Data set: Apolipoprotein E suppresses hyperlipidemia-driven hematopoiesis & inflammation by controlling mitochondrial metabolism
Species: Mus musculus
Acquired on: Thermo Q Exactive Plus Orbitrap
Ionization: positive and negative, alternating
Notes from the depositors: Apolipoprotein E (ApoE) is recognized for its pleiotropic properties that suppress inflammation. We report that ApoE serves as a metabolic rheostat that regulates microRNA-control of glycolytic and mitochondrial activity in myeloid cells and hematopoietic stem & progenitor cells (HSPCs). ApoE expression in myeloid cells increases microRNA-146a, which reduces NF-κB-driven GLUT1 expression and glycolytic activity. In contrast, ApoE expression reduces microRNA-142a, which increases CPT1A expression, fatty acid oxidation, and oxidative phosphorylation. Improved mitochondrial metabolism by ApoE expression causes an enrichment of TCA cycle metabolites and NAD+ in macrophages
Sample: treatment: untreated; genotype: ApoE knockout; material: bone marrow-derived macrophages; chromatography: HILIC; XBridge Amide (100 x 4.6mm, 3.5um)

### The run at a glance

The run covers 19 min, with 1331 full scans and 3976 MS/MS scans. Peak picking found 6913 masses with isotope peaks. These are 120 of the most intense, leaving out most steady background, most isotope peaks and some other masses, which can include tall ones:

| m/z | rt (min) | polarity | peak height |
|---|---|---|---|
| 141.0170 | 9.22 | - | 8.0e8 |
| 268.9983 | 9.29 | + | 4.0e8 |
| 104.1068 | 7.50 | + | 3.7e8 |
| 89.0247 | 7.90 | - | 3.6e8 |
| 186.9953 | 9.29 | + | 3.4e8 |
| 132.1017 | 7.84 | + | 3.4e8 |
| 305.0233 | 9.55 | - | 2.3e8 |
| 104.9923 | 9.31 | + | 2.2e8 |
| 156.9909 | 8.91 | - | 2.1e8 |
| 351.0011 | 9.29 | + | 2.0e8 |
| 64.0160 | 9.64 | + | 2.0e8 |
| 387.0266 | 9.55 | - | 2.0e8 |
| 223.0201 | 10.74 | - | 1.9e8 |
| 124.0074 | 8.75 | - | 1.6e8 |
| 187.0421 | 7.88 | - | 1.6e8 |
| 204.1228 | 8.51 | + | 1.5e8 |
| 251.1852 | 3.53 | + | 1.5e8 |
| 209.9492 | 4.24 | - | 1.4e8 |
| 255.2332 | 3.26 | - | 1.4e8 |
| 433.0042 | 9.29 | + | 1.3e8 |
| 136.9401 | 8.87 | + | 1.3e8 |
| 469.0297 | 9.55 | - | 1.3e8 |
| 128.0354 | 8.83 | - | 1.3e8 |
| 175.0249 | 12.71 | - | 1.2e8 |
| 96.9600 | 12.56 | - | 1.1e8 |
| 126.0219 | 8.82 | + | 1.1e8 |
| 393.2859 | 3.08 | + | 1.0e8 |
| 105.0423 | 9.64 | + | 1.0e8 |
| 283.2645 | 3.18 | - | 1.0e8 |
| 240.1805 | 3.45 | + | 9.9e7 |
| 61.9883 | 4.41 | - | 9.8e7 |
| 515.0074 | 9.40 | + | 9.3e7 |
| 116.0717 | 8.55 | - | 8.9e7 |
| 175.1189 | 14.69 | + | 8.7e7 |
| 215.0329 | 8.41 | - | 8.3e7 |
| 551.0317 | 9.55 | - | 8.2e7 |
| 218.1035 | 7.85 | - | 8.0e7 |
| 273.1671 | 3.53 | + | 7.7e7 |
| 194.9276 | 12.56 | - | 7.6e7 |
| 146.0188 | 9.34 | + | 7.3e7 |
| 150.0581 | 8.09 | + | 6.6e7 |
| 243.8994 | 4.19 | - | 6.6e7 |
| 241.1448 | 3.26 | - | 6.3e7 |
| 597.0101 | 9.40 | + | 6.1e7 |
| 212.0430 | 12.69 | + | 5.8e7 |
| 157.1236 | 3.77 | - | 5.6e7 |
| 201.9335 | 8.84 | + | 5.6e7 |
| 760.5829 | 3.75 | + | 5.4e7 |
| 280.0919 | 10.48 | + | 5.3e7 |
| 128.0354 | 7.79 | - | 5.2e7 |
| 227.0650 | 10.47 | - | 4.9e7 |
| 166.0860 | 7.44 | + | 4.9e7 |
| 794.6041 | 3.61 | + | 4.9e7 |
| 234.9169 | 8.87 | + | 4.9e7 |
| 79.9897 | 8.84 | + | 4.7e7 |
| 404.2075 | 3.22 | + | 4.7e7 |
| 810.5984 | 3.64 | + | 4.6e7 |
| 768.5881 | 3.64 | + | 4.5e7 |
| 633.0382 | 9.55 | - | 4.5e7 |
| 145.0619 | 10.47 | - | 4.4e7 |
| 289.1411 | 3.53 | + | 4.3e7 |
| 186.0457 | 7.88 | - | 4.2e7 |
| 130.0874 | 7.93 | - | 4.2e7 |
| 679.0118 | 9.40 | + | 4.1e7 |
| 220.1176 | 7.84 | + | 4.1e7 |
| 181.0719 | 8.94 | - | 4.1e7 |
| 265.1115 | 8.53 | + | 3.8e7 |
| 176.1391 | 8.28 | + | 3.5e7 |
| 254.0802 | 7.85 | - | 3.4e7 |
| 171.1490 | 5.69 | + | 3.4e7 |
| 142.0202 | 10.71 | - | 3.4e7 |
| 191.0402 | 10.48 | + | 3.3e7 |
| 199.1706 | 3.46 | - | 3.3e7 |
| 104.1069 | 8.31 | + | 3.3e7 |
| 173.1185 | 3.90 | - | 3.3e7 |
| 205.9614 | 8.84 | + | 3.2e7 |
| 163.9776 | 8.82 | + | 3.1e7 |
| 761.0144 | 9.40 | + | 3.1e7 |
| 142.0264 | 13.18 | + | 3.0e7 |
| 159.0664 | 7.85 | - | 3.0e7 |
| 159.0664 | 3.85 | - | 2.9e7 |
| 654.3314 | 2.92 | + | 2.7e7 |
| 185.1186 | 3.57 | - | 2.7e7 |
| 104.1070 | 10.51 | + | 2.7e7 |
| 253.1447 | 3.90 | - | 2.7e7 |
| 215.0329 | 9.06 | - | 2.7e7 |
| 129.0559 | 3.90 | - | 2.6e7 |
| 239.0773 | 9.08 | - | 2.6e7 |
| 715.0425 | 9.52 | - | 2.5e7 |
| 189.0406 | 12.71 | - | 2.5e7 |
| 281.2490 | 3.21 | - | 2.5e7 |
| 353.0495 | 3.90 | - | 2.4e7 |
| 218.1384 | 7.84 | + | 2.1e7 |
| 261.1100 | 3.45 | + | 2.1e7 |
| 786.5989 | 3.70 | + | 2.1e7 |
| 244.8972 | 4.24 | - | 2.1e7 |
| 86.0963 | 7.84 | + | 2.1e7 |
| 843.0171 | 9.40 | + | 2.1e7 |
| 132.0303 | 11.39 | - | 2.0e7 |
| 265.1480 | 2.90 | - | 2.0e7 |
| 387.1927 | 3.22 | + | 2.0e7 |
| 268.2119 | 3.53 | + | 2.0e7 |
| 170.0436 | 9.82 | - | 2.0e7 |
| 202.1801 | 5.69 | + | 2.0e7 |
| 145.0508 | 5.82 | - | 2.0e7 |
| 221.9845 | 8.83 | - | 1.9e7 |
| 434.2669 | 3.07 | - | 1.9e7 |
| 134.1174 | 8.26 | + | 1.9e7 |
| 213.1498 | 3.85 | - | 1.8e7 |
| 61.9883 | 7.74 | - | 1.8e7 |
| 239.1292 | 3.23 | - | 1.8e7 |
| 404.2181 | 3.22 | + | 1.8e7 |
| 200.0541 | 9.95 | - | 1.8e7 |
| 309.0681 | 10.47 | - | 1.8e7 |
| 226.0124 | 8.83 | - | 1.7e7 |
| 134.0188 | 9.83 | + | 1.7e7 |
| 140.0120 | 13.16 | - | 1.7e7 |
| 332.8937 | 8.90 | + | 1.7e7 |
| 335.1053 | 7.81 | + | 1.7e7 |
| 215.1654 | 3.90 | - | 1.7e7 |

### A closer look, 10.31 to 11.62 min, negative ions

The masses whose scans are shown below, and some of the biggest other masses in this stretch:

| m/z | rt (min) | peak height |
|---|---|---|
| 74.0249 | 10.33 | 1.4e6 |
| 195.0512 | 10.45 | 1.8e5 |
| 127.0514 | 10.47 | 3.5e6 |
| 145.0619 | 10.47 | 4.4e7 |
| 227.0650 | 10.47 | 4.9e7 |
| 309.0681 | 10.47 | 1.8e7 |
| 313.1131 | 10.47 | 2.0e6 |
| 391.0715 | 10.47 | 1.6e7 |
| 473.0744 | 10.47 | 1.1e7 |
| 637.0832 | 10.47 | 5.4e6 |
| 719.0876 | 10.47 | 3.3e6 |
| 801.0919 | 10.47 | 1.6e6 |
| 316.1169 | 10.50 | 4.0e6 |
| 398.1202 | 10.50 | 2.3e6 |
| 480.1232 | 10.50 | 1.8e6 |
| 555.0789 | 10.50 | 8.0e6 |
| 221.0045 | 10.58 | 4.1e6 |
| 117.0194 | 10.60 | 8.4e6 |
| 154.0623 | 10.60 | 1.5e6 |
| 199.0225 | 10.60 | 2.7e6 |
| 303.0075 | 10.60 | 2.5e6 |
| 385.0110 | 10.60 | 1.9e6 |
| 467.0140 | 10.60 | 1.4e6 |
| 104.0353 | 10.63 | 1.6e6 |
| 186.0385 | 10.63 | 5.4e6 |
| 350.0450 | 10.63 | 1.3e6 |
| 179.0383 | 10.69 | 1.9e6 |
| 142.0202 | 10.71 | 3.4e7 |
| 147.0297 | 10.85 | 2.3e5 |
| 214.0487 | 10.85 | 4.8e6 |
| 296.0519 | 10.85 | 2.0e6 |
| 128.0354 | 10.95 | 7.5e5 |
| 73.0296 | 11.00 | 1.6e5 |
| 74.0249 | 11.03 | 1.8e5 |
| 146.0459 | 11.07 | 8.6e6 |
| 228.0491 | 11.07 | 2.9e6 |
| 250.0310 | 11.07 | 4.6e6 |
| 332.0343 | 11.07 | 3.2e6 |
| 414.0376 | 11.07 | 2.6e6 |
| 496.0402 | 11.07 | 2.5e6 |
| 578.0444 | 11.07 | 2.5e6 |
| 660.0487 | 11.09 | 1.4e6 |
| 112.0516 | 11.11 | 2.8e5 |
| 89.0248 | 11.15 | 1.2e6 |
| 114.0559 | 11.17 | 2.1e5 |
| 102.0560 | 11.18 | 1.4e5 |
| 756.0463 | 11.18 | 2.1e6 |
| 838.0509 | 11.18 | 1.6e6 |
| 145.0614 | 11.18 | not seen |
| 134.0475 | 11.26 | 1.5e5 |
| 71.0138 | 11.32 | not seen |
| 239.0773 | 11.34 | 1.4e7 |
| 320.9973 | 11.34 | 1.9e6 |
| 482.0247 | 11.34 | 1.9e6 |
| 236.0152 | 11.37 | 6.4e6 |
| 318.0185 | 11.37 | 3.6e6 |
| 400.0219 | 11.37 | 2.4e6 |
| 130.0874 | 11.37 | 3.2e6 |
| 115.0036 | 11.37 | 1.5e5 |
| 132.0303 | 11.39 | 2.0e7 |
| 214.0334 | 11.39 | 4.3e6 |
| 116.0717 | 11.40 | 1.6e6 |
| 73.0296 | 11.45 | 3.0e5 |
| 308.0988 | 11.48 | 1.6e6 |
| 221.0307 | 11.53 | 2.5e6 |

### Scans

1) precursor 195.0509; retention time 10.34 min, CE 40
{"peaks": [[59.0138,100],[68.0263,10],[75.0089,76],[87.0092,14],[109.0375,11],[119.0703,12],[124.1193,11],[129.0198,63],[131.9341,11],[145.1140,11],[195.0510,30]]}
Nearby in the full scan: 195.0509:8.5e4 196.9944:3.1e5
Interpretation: [M-H]- of C6H12O7; probably Gluconic acid, O=C(O)C(O)C(O)C(O)C(O)CO or a near isomer. Confidence 0.73.
Peak assignments:
m/z 195.0510 C6H11O7- (precursor)
m/z 129.0198 C5H5O4-
m/z 87.0092 C3H3O3-
m/z 75.0089 C2H3O3-
m/z 59.0138 C2H3O2-

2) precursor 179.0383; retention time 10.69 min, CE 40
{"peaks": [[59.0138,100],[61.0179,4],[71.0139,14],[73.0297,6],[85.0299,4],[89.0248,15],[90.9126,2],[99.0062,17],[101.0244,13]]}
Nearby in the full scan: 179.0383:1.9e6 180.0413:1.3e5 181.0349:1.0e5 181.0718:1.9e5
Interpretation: Ion C6H11O4S-, likely [M-H]- of C6H12O4S; structure open. Confidence 0.84. Class: Organooxygen compounds.
Peak assignments:
m/z 101.0244 C4H5O3- (loss of C2H6OS)
m/z 89.0248 C3H5O3- (loss of C3H6OS)
m/z 73.0297 C3H5O2-
m/z 71.0139 C3H3O2-
m/z 59.0138 C2H3O2-
Chance of each structure for C6H12O4S [M-H]-:
0.22 S5-methyl-5-thio-ribose, CSCC1OC(O)C(O)C1O
0.12 2-(hydroxymethyl)-5-methylsulfanyloxolane-3,4-diol, CSC1OC(CO)C(O)C1O
0.03 2-(hydroxymethyl)-5-sulfanyloxane-3,4-diol, OCC1OCC(S)C(O)C1O
0.03 2-(sulfanylmethyl)oxane-3,4,5-triol, OC1COC(CS)C(O)C1O (in silico)
0.60 not listed

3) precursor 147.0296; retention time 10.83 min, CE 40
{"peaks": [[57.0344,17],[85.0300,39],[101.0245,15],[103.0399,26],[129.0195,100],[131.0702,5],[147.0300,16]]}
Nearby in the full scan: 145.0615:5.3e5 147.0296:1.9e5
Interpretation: [M-H]-, C5H8O5, O=C(O)CCC(O)C(=O)O, 2-Hydroxyglutaric acid [level 2] The isomer 3-Hydroxyglutaric acid (O=C(O)CC(O)CC(=O)O) fits about as well. Class: Hydroxy acids and derivatives.
Peak assignments:
m/z 147.0300 C5H7O5- (precursor)
m/z 129.0195 C5H5O4- (loss of H2O)
m/z 103.0399 C4H7O3- (loss of CO2)
m/z 101.0245 C4H5O3- (loss of CH2O2)
m/z 85.0300 C4H5O2- (loss of CH2O3)
m/z 57.0344 C3H5O- (loss of C2H2O4)

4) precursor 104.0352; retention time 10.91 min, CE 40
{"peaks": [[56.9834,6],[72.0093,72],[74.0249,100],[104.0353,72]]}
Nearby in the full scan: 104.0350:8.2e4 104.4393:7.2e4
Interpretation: Ion C3H6NO3-, likely [M-H]- of C3H7NO3; structure open. Confidence 0.93.
Peak assignments:
m/z 104.0353 C3H6NO3- (precursor)
m/z 74.0249 C2H4NO2- (loss of CH2O)
m/z 72.0093 C2H2NO2- (loss of CH4O)
Chance of each structure for C3H7NO3 [M-H]-:
0.48 SERINE, NC(CO)C(=O)O
0.10 2,3-dihydroxypropanamide, NC(=O)C(O)CO
0.42 not listed

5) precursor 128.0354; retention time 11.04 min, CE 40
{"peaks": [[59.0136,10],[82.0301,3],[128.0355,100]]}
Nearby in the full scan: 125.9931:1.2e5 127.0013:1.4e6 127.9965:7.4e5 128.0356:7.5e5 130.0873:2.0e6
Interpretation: Ion formula C5H6NO3-; adduct and structure open. Confidence 0.99.
Peak assignments:
m/z 128.0355 C5H6NO3- (precursor)
m/z 82.0301 C4H4NO- (loss of CH2O2)
m/z 59.0136 C2H3O2- (loss of C3H3NO)

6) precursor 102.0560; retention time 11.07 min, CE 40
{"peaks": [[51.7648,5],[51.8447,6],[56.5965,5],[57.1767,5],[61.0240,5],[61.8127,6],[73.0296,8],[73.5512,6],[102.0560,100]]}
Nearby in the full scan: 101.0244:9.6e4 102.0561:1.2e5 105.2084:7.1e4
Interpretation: Ion formula C4H8NO2-; adduct and structure open. This scan alone may not settle the call.

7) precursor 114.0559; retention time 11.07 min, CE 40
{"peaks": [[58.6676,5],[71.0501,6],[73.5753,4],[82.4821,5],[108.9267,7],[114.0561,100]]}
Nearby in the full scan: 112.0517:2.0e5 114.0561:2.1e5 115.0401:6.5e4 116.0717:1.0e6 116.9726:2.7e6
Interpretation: Ion formula C5H8NO2-; adduct and structure open. This scan alone may not settle the call.

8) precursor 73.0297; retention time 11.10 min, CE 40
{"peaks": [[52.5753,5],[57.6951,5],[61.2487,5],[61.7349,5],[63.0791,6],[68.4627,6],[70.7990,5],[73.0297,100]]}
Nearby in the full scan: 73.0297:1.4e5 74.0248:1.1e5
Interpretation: Ion formula C3H5O2-; adduct and structure open. This scan alone may not settle the call.

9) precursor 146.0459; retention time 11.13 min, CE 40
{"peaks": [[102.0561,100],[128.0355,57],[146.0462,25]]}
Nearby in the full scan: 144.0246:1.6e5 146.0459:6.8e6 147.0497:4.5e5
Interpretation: Ion C5H8NO4-, likely [M-H]- of C5H9NO4; structure open. Confidence 0.98.
Peak assignments:
m/z 146.0462 C5H8NO4- (precursor)
m/z 128.0355 C5H6NO3- (loss of H2O)
m/z 102.0561 C4H8NO2- (loss of CO2)
Chance of each structure for C5H9NO4 [M-H]-:
0.14 glutamic acid, NC(CCC(=O)O)C(=O)O
0.06 threo-beta-Methylaspartic acid, CC(C(=O)O)C(N)C(=O)O
0.03 3-Aminopentanedioic acid, NC(CC(=O)O)CC(=O)O
0.77 not listed

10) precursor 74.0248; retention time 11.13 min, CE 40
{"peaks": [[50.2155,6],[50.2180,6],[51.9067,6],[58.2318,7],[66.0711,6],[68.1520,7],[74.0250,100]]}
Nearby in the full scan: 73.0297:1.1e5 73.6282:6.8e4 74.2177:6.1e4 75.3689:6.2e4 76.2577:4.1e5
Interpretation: Ion formula C2H4NO2-; adduct and structure open. May be an in-source fragment.

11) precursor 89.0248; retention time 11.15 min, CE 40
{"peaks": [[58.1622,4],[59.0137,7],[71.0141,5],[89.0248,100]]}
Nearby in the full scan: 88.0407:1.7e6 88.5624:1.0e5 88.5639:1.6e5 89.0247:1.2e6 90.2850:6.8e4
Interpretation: Tentatively Glyceraldehyde, O=CC(O)CO or a related isomer (C3H6O3, [M-H]-). Confidence 0.53.
Peak assignments:
m/z 89.0248 C3H5O3- (precursor)
m/z 71.0141 C3H3O2- (loss of H2O)
m/z 59.0137 C2H3O2- (loss of CH2O)

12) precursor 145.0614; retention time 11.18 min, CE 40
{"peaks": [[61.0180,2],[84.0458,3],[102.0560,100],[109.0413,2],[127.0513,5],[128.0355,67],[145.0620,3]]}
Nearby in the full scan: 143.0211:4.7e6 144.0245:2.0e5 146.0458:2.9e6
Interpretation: Ion formula C5H9N2O3-; adduct and structure open. Confidence 1.00.
Peak assignments:
m/z 145.0620 C5H9N2O3- (precursor)
m/z 128.0355 C5H6NO3- (loss of NH3)
m/z 127.0513 C5H7N2O2- (loss of H2O)
m/z 102.0560 C4H8NO2- (loss of HNCO)

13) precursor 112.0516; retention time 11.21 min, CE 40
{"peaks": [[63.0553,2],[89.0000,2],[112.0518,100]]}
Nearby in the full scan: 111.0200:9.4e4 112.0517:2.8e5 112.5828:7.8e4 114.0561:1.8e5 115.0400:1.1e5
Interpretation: Ion formula C4H6N3O-; adduct and structure open. This scan alone may not settle the call.

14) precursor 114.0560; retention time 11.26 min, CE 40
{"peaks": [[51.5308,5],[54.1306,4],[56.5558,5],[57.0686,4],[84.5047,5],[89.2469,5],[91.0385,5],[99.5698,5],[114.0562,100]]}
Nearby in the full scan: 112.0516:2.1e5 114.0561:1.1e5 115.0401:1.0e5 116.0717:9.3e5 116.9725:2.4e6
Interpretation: Ion formula C5H8NO2-; adduct and structure open. This scan alone may not settle the call.

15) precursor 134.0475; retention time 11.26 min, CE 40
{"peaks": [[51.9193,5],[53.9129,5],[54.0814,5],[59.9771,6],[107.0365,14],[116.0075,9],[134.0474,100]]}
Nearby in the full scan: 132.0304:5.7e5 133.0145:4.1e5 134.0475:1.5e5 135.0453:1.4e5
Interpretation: Ion formula C5H4N5-; adduct and structure open.

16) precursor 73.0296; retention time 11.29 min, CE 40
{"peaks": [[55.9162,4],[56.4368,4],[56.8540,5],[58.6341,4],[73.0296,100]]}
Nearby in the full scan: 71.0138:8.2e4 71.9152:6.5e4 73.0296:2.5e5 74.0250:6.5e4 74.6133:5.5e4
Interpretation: Ion formula C3H5O2-; adduct and structure open. This scan alone may not settle the call.

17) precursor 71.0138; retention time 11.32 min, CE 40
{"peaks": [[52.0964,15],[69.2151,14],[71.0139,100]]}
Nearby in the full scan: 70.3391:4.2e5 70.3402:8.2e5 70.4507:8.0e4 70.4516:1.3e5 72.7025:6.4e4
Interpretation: Tentative composition C3H3O2-. This scan alone may not settle the call.

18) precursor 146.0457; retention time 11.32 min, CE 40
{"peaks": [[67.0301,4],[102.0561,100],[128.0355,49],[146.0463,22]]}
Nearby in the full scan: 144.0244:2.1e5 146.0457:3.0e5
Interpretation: Best structure, with high confidence: glutamic acid, NC(CCC(=O)O)C(=O)O (C5H9NO4, [M-H]-). Confidence 0.96. Class: Carboxylic acids and derivatives.
Peak assignments:
m/z 146.0463 C5H8NO4- (precursor)
m/z 128.0355 C5H6NO3- (loss of H2O)
m/z 102.0561 C4H8NO2- (loss of CO2)
Chance of each structure for C5H9NO4 [M-H]-:
0.96 glutamic acid, NC(CCC(=O)O)C(=O)O
0.04 not listed

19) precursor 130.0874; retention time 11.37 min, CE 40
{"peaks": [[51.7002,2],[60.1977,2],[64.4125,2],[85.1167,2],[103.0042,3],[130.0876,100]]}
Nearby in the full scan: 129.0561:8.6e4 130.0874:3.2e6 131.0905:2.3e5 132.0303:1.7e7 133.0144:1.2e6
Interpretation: Ion formula C6H12NO2-; adduct and structure open. This scan alone may not settle the call.

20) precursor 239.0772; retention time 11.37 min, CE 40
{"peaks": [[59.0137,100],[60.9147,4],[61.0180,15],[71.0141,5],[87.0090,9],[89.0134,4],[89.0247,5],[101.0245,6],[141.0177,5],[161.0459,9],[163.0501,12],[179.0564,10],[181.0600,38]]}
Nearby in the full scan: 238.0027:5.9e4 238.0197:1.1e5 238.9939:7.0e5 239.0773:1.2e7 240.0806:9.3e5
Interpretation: Ion formula C8H15O8-; adduct and structure open. Confidence 1.00.
Peak assignments:
m/z 179.0564 C6H11O6- (loss of C2H4O2)
m/z 161.0459 C6H9O5- (loss of C2H6O3)
m/z 101.0245 C4H5O3-
m/z 89.0247 C3H5O3-
m/z 87.0090 C3H3O3-
m/z 71.0141 C3H3O2-
m/z 59.0137 C2H3O2-
Chance of each structure:
0.38 myo-Inositol, OC1C(O)C(O)C(O)C(O)C1O as [M+CH3COO]-
0.04 [(2R,3S,4R,5R)-1,2,3,4,5,6-hexahydroxyhexyl] acetate, CC(=O)OC(O)C(O)C(O)C(O)C(O)CO as [M-H]-
0.58 not listed

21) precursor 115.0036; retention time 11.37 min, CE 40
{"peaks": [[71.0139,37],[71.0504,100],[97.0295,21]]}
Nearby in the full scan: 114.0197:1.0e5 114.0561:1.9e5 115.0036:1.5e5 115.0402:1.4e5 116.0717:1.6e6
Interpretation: Ion C4H3O4-, likely [M-H]- of C4H4O4; structure open.

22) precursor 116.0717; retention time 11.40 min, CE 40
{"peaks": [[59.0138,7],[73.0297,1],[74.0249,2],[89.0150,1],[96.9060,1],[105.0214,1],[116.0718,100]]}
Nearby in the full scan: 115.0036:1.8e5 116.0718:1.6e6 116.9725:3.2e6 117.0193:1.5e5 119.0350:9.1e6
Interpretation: Ion formula C5H10NO2-; adduct and structure open. Confidence 1.00. Class: Carboxylic acids and derivatives.
Peak assignments:
m/z 116.0718 C5H10NO2- (precursor)
m/z 74.0249 C2H4NO2- (loss of C3H6)
m/z 73.0297 C3H5O2- (loss of C2H5N)
m/z 59.0138 C2H3O2- (loss of C3H7N)

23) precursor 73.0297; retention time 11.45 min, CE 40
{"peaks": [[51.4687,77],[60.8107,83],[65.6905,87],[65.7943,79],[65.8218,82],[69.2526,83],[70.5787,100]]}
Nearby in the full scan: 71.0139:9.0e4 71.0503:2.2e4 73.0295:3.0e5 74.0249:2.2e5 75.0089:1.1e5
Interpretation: Ion formula C3H5O2-; adduct and structure open. This scan alone may not settle the call. Much of the strong signal is not assigned to this ion.

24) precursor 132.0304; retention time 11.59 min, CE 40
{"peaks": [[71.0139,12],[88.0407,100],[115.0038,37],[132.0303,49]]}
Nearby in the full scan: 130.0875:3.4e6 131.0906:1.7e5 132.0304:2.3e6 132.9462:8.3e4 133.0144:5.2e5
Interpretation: Best structure, with high confidence: Aspartic acid, NC(CC(=O)O)C(=O)O (C4H7NO4, [M-H]-). Confidence 0.97. Class: Carboxylic acids and derivatives.
Peak assignments:
m/z 132.0303 C4H6NO4- (precursor)
m/z 115.0038 C4H3O4- (loss of NH3)
m/z 88.0407 C3H6NO2- (loss of CO2)
m/z 71.0139 C3H3O2- (loss of CH3NO2)
Chance of each structure for C4H7NO4 [M-H]-:
0.97 Aspartic acid, NC(CC(=O)O)C(=O)O
0.03 not listed

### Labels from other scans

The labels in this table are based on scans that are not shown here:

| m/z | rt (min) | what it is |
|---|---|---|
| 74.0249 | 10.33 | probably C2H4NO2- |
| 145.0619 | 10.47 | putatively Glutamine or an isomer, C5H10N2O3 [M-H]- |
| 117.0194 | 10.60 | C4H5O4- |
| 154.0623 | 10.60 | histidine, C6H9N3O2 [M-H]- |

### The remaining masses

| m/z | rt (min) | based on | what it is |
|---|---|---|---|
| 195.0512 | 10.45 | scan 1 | likely Gluconic acid or an isomer, C6H12O7 [M-H]- |
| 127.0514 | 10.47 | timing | probably [M-H-H2O]- of the molecule that gives 145.0619 (putatively Glutamine or an isomer) |
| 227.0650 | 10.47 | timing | probably [M-H+CH3COONa]- of the molecule that gives 145.0619 (putatively Glutamine or an isomer) |
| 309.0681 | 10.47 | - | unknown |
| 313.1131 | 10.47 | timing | probably [2M+Na-2H]- of the molecule that gives 145.0619 (putatively Glutamine or an isomer) |
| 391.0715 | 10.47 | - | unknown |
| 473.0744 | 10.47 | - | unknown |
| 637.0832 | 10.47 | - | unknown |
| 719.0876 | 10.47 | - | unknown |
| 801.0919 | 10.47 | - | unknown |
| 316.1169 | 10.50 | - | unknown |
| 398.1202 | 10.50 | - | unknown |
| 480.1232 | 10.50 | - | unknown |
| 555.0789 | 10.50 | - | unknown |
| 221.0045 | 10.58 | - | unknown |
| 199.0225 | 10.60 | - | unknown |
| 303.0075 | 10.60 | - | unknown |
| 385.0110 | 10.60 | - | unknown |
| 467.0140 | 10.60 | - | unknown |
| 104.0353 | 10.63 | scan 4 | probably C3H7NO3 [M-H]- |
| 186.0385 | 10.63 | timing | probably [M-H+CH3COONa]- of the molecule that gives 104.0353 (C3H7NO3) |
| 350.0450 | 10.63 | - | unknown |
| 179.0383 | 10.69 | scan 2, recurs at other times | probably C6H12O4S [M-H]- (perhaps background, or a peak's tail) |
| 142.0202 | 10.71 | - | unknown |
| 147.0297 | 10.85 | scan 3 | putatively 2-Hydroxyglutaric acid or an isomer, C5H8O5 [M-H]- |
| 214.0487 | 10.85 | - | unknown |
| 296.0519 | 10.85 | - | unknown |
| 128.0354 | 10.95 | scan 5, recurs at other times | C5H6NO3- (perhaps background, or a peak's tail) |
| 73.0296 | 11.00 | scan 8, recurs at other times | probably C3H5O2- (perhaps background, or a peak's tail) |
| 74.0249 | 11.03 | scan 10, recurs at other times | probably C2H4NO2- (perhaps background, or a peak's tail) |
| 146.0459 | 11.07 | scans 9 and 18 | glutamic acid, C5H9NO4 [M-H]- |
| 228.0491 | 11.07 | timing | probably [M-H+CH3COONa]- of the molecule that gives 146.0459 (glutamic acid) |
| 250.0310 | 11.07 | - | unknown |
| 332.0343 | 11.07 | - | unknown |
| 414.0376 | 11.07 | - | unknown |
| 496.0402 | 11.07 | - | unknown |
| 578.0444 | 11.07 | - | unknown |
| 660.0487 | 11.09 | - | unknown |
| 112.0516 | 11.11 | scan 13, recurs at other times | probably C4H6N3O- (perhaps background, or a peak's tail) |
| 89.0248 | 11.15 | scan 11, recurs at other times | tentatively Glyceraldehyde or an isomer, C3H6O3 [M-H]- (perhaps background, or a peak's tail) |
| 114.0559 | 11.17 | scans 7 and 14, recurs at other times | probably C5H8NO2- (perhaps background, or a peak's tail) |
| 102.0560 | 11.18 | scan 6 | probably C4H8NO2- |
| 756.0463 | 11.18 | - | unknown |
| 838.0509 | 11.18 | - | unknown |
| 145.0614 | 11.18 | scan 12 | C5H9N2O3- (not in the survey scan, so doubtful) |
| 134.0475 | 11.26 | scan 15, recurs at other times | probably C5H4N5- (perhaps background, or a peak's tail) |
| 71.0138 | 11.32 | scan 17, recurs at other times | tentatively C3H3O2- (not in the survey scan, so doubtful) (perhaps background, or a peak's tail) |
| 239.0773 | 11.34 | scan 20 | C8H15O8- |
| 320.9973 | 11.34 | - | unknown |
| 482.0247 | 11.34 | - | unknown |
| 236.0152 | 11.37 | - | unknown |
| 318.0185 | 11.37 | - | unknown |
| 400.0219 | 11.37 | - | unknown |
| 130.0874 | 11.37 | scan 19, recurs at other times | probably C6H12NO2- (perhaps background, or a peak's tail) |
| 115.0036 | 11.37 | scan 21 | probably C4H4O4 [M-H]- |
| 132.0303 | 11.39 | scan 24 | Aspartic acid, C4H7NO4 [M-H]- |
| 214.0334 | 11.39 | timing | probably [M-H+CH3COONa]- of the molecule that gives 132.0303 (Aspartic acid) |
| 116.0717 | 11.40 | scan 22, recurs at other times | C5H10NO2- (perhaps background, or a peak's tail) |
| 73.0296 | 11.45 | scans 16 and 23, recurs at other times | probably C3H5O2- (perhaps background, or a peak's tail) |
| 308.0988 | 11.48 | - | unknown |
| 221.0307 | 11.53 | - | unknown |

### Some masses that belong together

- At 10.47 min, 4 masses probably come from one molecule, putatively Glutamine or an isomer (C5H10N2O3): 145.0619 [M-H]-, 227.0650 [M-H+CH3COONa]-, 127.0514 [M-H-H2O]- and 313.1131 [2M+Na-2H]-.
- At 10.63 min, 2 masses probably come from one molecule, C3H7NO3: 104.0353 [M-H]- and 186.0385 [M-H+CH3COONa]-.
- At 11.07 min, 2 masses probably come from one molecule, glutamic acid (C5H9NO4): 146.0459 [M-H]- and 228.0491 [M-H+CH3COONa]-.
- At 11.39 min, 2 masses probably come from one molecule, Aspartic acid (C4H7NO4): 132.0303 [M-H]- and 214.0334 [M-H+CH3COONa]-.